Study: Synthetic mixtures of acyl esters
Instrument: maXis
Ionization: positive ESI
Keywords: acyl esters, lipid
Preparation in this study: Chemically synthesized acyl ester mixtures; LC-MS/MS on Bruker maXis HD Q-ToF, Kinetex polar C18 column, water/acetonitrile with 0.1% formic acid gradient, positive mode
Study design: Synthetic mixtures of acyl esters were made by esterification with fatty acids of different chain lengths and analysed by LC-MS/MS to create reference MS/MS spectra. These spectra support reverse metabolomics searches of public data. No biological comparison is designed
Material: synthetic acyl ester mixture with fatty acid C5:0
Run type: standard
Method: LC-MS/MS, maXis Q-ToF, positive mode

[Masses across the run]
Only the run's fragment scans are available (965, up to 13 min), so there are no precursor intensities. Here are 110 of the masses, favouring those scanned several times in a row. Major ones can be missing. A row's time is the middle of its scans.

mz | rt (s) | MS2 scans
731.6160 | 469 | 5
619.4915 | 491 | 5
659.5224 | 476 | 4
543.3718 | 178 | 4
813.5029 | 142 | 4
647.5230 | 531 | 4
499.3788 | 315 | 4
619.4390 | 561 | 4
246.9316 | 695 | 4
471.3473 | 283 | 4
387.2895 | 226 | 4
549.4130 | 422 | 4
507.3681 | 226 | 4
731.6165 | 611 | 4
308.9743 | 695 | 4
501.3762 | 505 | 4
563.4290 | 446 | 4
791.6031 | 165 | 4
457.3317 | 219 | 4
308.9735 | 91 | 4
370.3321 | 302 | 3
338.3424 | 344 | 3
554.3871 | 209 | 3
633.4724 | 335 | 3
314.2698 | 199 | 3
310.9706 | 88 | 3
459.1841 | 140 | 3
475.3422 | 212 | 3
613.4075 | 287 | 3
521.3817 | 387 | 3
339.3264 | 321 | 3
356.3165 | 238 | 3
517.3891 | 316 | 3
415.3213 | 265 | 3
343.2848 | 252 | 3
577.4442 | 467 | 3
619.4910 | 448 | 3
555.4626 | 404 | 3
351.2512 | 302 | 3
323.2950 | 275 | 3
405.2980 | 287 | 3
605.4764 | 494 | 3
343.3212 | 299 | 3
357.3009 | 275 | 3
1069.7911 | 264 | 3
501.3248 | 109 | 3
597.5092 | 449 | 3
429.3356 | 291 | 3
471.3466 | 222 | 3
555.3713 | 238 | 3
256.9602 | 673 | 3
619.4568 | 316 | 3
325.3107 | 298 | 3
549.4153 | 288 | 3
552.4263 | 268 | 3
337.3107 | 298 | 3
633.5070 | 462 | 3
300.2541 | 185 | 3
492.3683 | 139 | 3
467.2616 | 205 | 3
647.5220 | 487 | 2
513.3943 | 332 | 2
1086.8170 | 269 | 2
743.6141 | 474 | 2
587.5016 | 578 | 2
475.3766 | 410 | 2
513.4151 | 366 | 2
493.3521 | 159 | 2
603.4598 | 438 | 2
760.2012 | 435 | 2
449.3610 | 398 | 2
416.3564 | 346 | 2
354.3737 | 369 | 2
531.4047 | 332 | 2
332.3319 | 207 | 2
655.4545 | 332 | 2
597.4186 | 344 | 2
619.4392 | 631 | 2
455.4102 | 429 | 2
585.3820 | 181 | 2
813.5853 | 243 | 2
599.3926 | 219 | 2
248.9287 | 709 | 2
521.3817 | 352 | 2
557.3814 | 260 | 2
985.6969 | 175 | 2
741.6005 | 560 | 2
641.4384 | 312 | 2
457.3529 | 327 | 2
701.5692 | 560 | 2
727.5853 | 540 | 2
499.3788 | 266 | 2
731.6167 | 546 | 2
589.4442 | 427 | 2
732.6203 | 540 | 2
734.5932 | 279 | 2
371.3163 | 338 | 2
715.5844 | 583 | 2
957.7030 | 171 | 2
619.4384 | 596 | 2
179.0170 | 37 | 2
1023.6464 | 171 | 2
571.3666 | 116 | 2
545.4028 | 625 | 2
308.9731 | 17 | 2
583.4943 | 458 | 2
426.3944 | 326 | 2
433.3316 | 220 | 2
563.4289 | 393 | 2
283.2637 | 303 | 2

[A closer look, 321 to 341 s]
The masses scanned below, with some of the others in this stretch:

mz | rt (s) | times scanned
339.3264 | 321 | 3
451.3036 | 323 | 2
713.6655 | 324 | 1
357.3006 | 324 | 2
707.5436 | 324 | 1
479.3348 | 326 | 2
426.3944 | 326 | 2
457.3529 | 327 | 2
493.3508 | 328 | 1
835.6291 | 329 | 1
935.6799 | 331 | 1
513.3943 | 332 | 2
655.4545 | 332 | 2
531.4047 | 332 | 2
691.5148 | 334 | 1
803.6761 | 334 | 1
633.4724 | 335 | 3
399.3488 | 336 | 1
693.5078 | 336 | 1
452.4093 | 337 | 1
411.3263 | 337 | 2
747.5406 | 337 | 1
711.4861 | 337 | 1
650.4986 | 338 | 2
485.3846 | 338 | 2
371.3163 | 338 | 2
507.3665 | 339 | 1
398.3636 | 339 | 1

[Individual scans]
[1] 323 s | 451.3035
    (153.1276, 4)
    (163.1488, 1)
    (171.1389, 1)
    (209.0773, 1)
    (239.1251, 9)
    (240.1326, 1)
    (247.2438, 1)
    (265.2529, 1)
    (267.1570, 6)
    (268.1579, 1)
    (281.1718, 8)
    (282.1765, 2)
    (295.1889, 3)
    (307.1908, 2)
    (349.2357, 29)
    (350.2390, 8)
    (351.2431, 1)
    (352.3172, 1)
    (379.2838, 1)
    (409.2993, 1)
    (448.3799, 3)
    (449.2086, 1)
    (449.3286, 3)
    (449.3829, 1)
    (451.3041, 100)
Ion formula C24H44NaO6+; adduct and structure open. This scan alone may not settle the call.
Ranked candidates for C24H44O6 [M+Na]+: 16% Triheptanoin, CCCCCCC(=O)OCC(COC(=O)CCCCCC)OC(=O)CCCCCC | 84% other
Assigned peaks: m/z 451.3041 precursor | m/z 295.1889 C17H27O4+ | m/z 281.1718 C14H26NaO4+ | m/z 267.1570 C13H24NaO4+ | m/z 265.2529 C18H33O+ | m/z 239.1251 C11H20NaO4+ | m/z 153.1276 C10H17O+

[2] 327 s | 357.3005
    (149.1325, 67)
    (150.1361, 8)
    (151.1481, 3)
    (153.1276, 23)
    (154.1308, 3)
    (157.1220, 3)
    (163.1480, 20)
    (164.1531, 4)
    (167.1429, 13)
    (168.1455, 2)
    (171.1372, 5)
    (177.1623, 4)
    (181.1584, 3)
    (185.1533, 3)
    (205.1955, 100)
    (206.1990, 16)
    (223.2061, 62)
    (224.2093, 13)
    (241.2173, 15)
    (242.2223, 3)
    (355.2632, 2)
Ion formula C21H41O4+; adduct and structure open. Class: Fatty Acyls.
Assigned peaks: m/z 223.2061 C15H27O+ | m/z 171.1372 C10H19O2+ | m/z 167.1429 C11H19O+ | m/z 163.1480 C12H19+ | m/z 153.1276 C10H17O+ | m/z 149.1325 C11H17+

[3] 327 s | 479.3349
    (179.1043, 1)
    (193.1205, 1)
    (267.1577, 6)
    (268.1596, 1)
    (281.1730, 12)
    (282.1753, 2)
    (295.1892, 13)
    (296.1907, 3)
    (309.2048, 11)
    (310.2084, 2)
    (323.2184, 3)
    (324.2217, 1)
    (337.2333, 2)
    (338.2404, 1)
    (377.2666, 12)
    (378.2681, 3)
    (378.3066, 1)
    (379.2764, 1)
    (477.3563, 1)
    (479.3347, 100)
Best ion formula, uncertain: C26H48NaO6+. This scan alone may not settle the call.
Ranked candidates for C26H48O6 [M+Na]+: 7% CCCCCCC(=O)OCC(C)(COC(=O)CCCCCC)COC(=O)CCCCCC | 93% other
Assigned peaks: m/z 479.3347 precursor | m/z 337.2333 C18H34NaO4+ | m/z 323.2184 C17H32NaO4+ | m/z 309.2048 C18H29O4+ | m/z 295.1892 C17H27O4+ | m/z 267.1577 C15H23O4+ | m/z 193.1205 C10H18NaO2+ | m/z 179.1043 C9H16NaO2+

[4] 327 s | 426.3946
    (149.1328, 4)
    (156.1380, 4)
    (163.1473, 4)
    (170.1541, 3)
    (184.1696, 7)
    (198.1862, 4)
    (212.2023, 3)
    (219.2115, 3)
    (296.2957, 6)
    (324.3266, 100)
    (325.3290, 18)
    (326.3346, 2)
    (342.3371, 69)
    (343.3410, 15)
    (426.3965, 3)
C26H52NO3+; most likely C26H51NO3 as [M+H]+. No structure assigned.
Assigned peaks: m/z 426.3965 precursor | m/z 342.3371 C21H44NO2+ | m/z 324.3266 C21H42NO+ | m/z 184.1696 C11H22NO+ | m/z 156.1380 C9H18NO+

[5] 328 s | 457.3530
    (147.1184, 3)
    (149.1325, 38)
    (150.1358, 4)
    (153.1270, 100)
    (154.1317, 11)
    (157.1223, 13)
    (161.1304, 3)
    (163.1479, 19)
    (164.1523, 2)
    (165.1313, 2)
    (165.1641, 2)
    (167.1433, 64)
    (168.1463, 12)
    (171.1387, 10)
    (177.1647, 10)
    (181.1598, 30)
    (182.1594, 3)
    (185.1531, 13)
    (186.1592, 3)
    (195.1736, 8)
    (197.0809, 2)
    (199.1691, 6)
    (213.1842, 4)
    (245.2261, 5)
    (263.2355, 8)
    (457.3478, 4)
C26H49O6+; most likely C26H48O6 as [M+H]+. No structure assigned. Class: Fatty Acyls.
Assigned peaks: m/z 457.3478 precursor | m/z 263.2355 C18H31O+ | m/z 245.2261 C18H29+ | m/z 199.1691 C12H23O2+ | m/z 195.1736 C13H23O+ | m/z 185.1531 C11H21O2+ | m/z 167.1433 C11H19O+ | m/z 163.1479 C12H19+ | m/z 157.1223 C9H17O2+ | m/z 153.1270 C10H17O+ | m/z 149.1325 C11H17+

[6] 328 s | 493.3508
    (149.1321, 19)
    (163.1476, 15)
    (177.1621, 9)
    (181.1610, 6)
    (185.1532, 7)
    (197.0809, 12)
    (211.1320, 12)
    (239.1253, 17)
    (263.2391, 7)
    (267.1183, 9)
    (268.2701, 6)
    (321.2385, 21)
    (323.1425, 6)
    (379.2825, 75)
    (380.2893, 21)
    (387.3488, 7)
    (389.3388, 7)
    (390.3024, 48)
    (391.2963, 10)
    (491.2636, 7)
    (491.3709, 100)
By mass alone: 163.1476 C12H19+, 149.1321 C11H17+.

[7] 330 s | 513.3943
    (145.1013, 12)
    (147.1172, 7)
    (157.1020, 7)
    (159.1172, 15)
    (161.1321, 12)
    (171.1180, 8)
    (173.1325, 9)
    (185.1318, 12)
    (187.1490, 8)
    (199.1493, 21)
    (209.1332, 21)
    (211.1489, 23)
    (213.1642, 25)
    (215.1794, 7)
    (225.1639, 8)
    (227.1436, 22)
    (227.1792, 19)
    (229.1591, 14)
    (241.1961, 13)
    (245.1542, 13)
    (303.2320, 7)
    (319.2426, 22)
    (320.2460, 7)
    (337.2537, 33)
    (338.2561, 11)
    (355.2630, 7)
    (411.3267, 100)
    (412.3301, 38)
C33H53O4+; most likely C33H56O6 as [M+H-2H2O]+. No structure assigned.
Assigned peaks: m/z 411.3267 C28H43O2+ | m/z 355.2630 C24H35O2+ | m/z 303.2320 C20H31O2+ | m/z 245.1542 C16H21O2+ | m/z 229.1591 C16H21O+ | m/z 227.1792 C17H23+ | m/z 227.1436 C16H19O+ | m/z 225.1639 C17H21+ | m/z 215.1794 C16H23+ | m/z 213.1642 C16H21+ | m/z 185.1318 C14H17+ | m/z 173.1325 C13H17+ | m/z 161.1321 C12H17+ | m/z 159.1172 C12H15+ | m/z 147.1172 C11H15+ | m/z 145.1013 C11H13+

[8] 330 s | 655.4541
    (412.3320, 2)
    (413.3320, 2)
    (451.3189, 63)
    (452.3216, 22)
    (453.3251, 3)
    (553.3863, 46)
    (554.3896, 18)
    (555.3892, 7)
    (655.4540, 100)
Best ion formula, uncertain: C38H64NaO7+. Another ion of the same compound would help confirm this.
Assigned peaks: m/z 655.4540 precursor | m/z 451.3189 C28H44NaO3+

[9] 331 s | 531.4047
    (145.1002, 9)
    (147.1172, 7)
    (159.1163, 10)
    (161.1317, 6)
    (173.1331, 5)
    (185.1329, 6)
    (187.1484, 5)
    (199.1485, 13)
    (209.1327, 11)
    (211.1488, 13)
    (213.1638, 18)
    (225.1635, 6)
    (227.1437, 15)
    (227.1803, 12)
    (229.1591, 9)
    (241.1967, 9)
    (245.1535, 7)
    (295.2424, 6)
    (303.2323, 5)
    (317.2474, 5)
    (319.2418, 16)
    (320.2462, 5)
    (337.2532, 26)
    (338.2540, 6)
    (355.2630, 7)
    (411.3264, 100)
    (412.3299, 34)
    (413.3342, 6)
Appears at about the same time as scan 7, and the two masses fit one molecule, C33H56O6, as [M+H-2H2O]+ there and [M+H-H2O]+ here. So this ion is probably C33H55O5+.
Assigned peaks: m/z 411.3264 C28H43O2+ | m/z 355.2630 C24H35O2+ | m/z 317.2474 C21H33O2+ | m/z 303.2323 C20H31O2+ | m/z 295.2424 C22H31+ | m/z 245.1535 C16H21O2+ | m/z 229.1591 C16H21O+ | m/z 227.1437 C16H19O+ | m/z 225.1635 C17H21+ | m/z 213.1638 C16H21+ | m/z 211.1488 C16H19+ | m/z 209.1327 C16H17+ | m/z 199.1485 C15H19+ | m/z 187.1484 C14H19+ | m/z 185.1329 C14H17+ | m/z 173.1331 C13H17+ | m/z 161.1317 C12H17+ | m/z 159.1163 C12H15+ | m/z 147.1172 C11H15+ | m/z 145.1002 C11H13+

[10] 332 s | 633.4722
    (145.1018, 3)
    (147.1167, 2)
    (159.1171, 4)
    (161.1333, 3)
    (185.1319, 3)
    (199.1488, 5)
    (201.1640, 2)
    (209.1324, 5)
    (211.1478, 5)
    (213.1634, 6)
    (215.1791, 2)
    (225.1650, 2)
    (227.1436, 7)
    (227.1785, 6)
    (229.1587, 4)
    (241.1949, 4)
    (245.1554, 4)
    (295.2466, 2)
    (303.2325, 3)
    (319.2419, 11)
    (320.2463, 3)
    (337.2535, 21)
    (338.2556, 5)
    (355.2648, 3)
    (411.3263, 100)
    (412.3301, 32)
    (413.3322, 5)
Best ion formula, uncertain: C38H65O7+.
Assigned peaks: m/z 411.3263 C28H43O2+ | m/z 337.2535 C24H33O+ | m/z 319.2419 C24H31+ | m/z 241.1949 C18H25+ | m/z 229.1587 C16H21O+ | m/z 227.1785 C17H23+ | m/z 227.1436 C16H19O+ | m/z 213.1634 C16H21+ | m/z 211.1478 C16H19+ | m/z 209.1324 C16H17+

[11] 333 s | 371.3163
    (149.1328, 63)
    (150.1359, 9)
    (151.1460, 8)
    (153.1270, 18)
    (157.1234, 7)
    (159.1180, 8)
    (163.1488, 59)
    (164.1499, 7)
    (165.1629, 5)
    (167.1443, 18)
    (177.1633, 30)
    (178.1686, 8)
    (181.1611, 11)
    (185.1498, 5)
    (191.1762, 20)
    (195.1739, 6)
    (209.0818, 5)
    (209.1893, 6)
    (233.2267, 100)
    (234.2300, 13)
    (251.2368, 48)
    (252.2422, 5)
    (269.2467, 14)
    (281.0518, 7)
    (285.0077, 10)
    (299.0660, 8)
Best ion formula, uncertain: C22H43O4+.
Assigned peaks: m/z 269.2467 C17H33O2+ | m/z 251.2368 C17H31O+ | m/z 209.1893 C14H25O+ | m/z 195.1739 C13H23O+ | m/z 177.1633 C13H21+ | m/z 165.1629 C12H21+ | m/z 163.1488 C12H19+ | m/z 153.1270 C10H17O+ | m/z 149.1328 C11H17+

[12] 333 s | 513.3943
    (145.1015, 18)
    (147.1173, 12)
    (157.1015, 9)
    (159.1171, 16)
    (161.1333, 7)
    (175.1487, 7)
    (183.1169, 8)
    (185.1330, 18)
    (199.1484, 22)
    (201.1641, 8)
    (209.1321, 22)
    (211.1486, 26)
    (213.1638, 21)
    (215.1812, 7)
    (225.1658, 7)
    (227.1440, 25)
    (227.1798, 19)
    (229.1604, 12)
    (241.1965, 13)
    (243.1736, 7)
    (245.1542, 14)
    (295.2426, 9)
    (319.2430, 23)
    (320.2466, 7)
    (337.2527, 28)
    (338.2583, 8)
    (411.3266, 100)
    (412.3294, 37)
C33H53O4+; most likely C33H56O6 as [M+H-2H2O]+. No structure assigned.
Assigned peaks: m/z 411.3266 C28H43O2+ | m/z 337.2527 C24H33O+ | m/z 295.2426 C22H31+ | m/z 245.1542 C16H21O2+ | m/z 243.1736 C17H23O+ | m/z 227.1798 C17H23+ | m/z 213.1638 C16H21+ | m/z 211.1486 C16H19+ | m/z 209.1321 C16H17+ | m/z 201.1641 C15H21+ | m/z 199.1484 C15H19+ | m/z 185.1330 C14H17+ | m/z 183.1169 C14H15+ | m/z 175.1487 C13H19+ | m/z 159.1171 C12H15+ | m/z 157.1015 C12H13+ | m/z 147.1173 C11H15+ | m/z 145.1015 C11H13+

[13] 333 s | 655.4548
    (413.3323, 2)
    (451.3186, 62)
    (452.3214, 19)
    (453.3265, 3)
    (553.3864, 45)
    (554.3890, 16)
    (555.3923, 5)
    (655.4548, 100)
Best ion formula, uncertain: C38H64NaO7+. Another ion of the same compound would help confirm this.
Assigned peaks: m/z 655.4548 precursor | m/z 451.3186 C28H44NaO3+

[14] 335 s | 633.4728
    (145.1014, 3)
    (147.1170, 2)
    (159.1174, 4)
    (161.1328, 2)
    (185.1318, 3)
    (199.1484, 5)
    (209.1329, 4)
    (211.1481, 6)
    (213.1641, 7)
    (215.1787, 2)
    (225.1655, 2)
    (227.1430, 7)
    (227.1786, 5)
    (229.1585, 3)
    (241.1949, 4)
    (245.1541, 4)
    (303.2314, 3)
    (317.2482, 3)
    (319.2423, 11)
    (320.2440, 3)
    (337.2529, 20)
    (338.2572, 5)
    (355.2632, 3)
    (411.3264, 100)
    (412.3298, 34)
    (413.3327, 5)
Best ion formula, uncertain: C38H65O7+.
Assigned peaks: m/z 411.3264 C28H43O2+ | m/z 337.2529 C24H33O+ | m/z 319.2423 C24H31+ | m/z 227.1786 C17H23+ | m/z 227.1430 C16H19O+ | m/z 213.1641 C16H21+ | m/z 211.1481 C16H19+ | m/z 209.1329 C16H17+ | m/z 199.1484 C15H19+ | m/z 159.1174 C12H15+

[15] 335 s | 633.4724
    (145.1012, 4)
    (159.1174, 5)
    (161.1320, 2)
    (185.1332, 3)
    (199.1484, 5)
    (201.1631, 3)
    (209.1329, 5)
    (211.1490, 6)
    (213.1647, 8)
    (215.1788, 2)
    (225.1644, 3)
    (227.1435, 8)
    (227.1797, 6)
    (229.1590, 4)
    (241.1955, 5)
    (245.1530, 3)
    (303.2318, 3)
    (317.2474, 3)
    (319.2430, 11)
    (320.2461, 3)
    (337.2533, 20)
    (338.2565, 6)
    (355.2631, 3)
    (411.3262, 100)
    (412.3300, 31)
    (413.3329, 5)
Best ion formula, uncertain: C38H65O7+.
Assigned peaks: m/z 411.3262 C28H43O2+ | m/z 337.2533 C24H33O+ | m/z 319.2430 C24H31+ | m/z 241.1955 C18H25+ | m/z 227.1797 C17H23+ | m/z 227.1435 C16H19O+ | m/z 209.1329 C16H17+ | m/z 199.1484 C15H19+ | m/z 159.1174 C12H15+

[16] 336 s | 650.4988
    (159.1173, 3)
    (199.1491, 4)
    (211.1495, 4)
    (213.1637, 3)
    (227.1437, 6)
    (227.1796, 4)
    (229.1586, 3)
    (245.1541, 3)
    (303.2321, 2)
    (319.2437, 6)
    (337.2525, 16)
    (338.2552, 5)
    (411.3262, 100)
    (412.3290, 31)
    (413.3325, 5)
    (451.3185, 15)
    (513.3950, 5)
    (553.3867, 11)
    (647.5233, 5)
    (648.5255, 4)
Best ion formula, uncertain: C38H68NO7+. Another ion of the same compound would help confirm this. Some main peaks are unassigned, so the spectrum may be mixed.

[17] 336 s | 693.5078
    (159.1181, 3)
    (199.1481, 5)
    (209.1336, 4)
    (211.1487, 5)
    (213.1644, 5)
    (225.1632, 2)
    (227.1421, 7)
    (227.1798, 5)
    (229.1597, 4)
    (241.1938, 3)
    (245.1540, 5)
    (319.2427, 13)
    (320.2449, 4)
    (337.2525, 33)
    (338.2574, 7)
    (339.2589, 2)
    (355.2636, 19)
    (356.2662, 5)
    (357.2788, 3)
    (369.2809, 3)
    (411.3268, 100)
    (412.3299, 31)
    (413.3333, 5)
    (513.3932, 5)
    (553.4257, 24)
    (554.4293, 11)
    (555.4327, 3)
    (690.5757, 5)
Tentatively CCC=CCC=CCC=CCC=CCC=CCCCC(=O)OC1CCC2(C)C(C1)CC(O)C1C2CC(O)C2(C)C(C(C)CCC(=O)O)CCC12 or a related isomer (C44H68O6, [M+H]+). Class: Steroids and steroid derivatives. This scan alone may not settle the call.
Ranked candidates for C44H68O6 [M+H]+: 43% CCC=CCC=CCC=CCC=CCC=CCCCC(=O)OC1CCC2(C)C(C1)CC(O)C1C2CC(O)C2(C)C(C(C)CCC(=O)O)CCC12 | 57% other
Assigned peaks: m/z 553.4257 C36H57O4+ | m/z 513.3932 C33H53O4+ | m/z 411.3268 C28H43O2+ | m/z 355.2636 C24H35O2+ | m/z 337.2525 C24H33O+ | m/z 319.2427 C24H31+ | m/z 245.1540 C16H21O2+ | m/z 227.1798 C17H23+ | m/z 227.1421 C16H19O+ | m/z 213.1644 C16H21+ | m/z 211.1487 C16H19+ | m/z 199.1481 C15H19+

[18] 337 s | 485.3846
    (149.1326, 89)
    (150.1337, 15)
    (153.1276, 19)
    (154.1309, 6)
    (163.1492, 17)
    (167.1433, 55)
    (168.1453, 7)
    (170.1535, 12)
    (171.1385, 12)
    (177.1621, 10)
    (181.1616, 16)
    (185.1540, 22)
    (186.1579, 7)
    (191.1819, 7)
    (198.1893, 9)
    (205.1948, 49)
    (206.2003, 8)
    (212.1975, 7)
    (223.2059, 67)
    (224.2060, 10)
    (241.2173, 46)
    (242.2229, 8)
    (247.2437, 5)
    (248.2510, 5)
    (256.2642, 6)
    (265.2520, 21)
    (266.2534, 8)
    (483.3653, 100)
C28H53O6+; most likely C28H52O6 as [M+H]+. No structure assigned.
Assigned peaks: m/z 265.2520 C18H33O+ | m/z 223.2059 C15H27O+ | m/z 205.1948 C15H25+ | m/z 185.1540 C11H21O2+ | m/z 171.1385 C10H19O2+ | m/z 167.1433 C11H19O+ | m/z 153.1276 C10H17O+ | m/z 149.1326 C11H17+

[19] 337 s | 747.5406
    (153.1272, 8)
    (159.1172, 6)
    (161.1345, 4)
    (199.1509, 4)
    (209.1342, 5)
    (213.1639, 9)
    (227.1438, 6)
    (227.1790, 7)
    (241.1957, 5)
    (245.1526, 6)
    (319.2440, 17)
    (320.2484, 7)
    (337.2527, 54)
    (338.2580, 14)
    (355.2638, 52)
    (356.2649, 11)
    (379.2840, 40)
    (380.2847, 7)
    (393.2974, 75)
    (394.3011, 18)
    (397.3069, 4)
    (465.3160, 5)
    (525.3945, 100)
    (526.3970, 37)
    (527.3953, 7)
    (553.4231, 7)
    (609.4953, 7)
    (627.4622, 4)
By mass alone: 159.1172 C12H15+, 153.1272 C10H17O+.

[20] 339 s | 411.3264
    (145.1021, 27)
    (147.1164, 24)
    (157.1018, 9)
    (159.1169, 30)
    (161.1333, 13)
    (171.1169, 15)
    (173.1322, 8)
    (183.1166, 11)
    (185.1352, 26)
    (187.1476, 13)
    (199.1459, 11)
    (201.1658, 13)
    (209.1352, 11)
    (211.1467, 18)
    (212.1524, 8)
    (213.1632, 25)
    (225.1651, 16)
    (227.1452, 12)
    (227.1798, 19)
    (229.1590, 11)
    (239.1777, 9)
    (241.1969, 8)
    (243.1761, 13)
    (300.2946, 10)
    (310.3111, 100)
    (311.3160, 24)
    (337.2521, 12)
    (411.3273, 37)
Best ion formula, uncertain: C28H43O2+. This scan alone may not settle the call.

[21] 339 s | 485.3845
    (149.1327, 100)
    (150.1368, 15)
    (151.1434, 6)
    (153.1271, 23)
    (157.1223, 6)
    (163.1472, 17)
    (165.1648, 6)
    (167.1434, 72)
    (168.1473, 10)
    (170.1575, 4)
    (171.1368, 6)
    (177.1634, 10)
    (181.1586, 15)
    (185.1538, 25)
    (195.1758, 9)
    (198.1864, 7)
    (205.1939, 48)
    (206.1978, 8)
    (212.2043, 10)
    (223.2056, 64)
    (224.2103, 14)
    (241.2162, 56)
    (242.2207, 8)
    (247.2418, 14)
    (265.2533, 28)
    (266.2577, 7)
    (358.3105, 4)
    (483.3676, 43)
C28H53O6+; most likely C28H52O6 as [M+H]+. No structure assigned.
Assigned peaks: m/z 265.2533 C18H33O+ | m/z 247.2418 C18H31+ | m/z 241.2162 C15H29O2+ | m/z 223.2056 C15H27O+ | m/z 205.1939 C15H25+ | m/z 185.1538 C11H21O2+ | m/z 181.1586 C12H21O+ | m/z 177.1634 C13H21+ | m/z 171.1368 C10H19O2+ | m/z 167.1434 C11H19O+ | m/z 163.1472 C12H19+ | m/z 157.1223 C9H17O2+ | m/z 153.1271 C10H17O+ | m/z 149.1327 C11H17+

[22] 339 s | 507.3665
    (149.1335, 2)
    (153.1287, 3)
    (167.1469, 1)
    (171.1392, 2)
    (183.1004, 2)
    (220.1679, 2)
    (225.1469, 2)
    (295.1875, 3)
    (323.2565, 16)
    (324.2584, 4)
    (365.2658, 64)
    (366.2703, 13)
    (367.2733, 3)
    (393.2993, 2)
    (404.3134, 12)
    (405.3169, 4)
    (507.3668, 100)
Elutes with scan 18, and together they fit one molecule, C28H52O6, as [M+H]+ there and [M+Na]+ here. That would make the ion C28H52NaO6+.
Assigned peaks: m/z 507.3668 precursor | m/z 365.2658 C20H38NaO4+ | m/z 295.1875 C15H28NaO4+

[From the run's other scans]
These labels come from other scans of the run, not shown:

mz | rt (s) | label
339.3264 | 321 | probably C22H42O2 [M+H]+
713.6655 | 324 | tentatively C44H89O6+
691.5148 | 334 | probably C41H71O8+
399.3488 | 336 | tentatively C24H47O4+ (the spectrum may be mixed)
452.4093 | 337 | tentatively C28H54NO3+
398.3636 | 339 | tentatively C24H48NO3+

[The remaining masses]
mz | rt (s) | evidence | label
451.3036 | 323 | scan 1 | probably C24H44NaO6+
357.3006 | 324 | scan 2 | C21H41O4+
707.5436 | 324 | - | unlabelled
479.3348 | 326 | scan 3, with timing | probably [M+Na]+ of the molecule that gives 457.3529 (C26H48O6)
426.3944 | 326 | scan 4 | probably C26H51NO3 [M+H]+
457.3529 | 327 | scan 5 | probably C26H48O6 [M+H]+
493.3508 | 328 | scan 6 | unlabelled
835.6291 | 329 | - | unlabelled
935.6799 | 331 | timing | probably [2M+Na]+ of the molecule that gives 457.3529 (C26H48O6)
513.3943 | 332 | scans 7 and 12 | probably C33H56O6 [M+H-2H2O]+
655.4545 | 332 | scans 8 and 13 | tentatively C38H64NaO7+
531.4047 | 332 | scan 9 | C33H55O5+
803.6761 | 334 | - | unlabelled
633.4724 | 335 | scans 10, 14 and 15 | tentatively C38H65O7+
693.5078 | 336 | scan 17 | tentatively CCC=CCC=CCC=CCC=CCC=CCCCC(=O)OC1CCC2(C)C(C1)CC(O)C1C2CC(O)C2(C)C(C(C)CCC(=O)O)CCC12 or an isomer, C44H68O6 [M+H]+
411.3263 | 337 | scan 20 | tentatively C28H43O2+
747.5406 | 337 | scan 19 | unlabelled
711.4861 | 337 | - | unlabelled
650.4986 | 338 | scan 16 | tentatively C38H68NO7+ (the spectrum may be mixed)
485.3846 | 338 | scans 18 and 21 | probably C28H52O6 [M+H]+
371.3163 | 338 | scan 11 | tentatively C22H43O4+
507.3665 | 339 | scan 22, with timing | probably [M+Na]+ of the molecule that gives 485.3846 (C28H52O6)

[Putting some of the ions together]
- At 327 s, 3 masses probably come from one molecule, C26H48O6: 457.3529 [M+H]+, 479.3348 [M+Na]+ and 935.6799 [2M+Na]+.
- At 338 s, 2 masses probably come from one molecule, C28H52O6: 485.3846 [M+H]+ and 507.3665 [M+Na]+.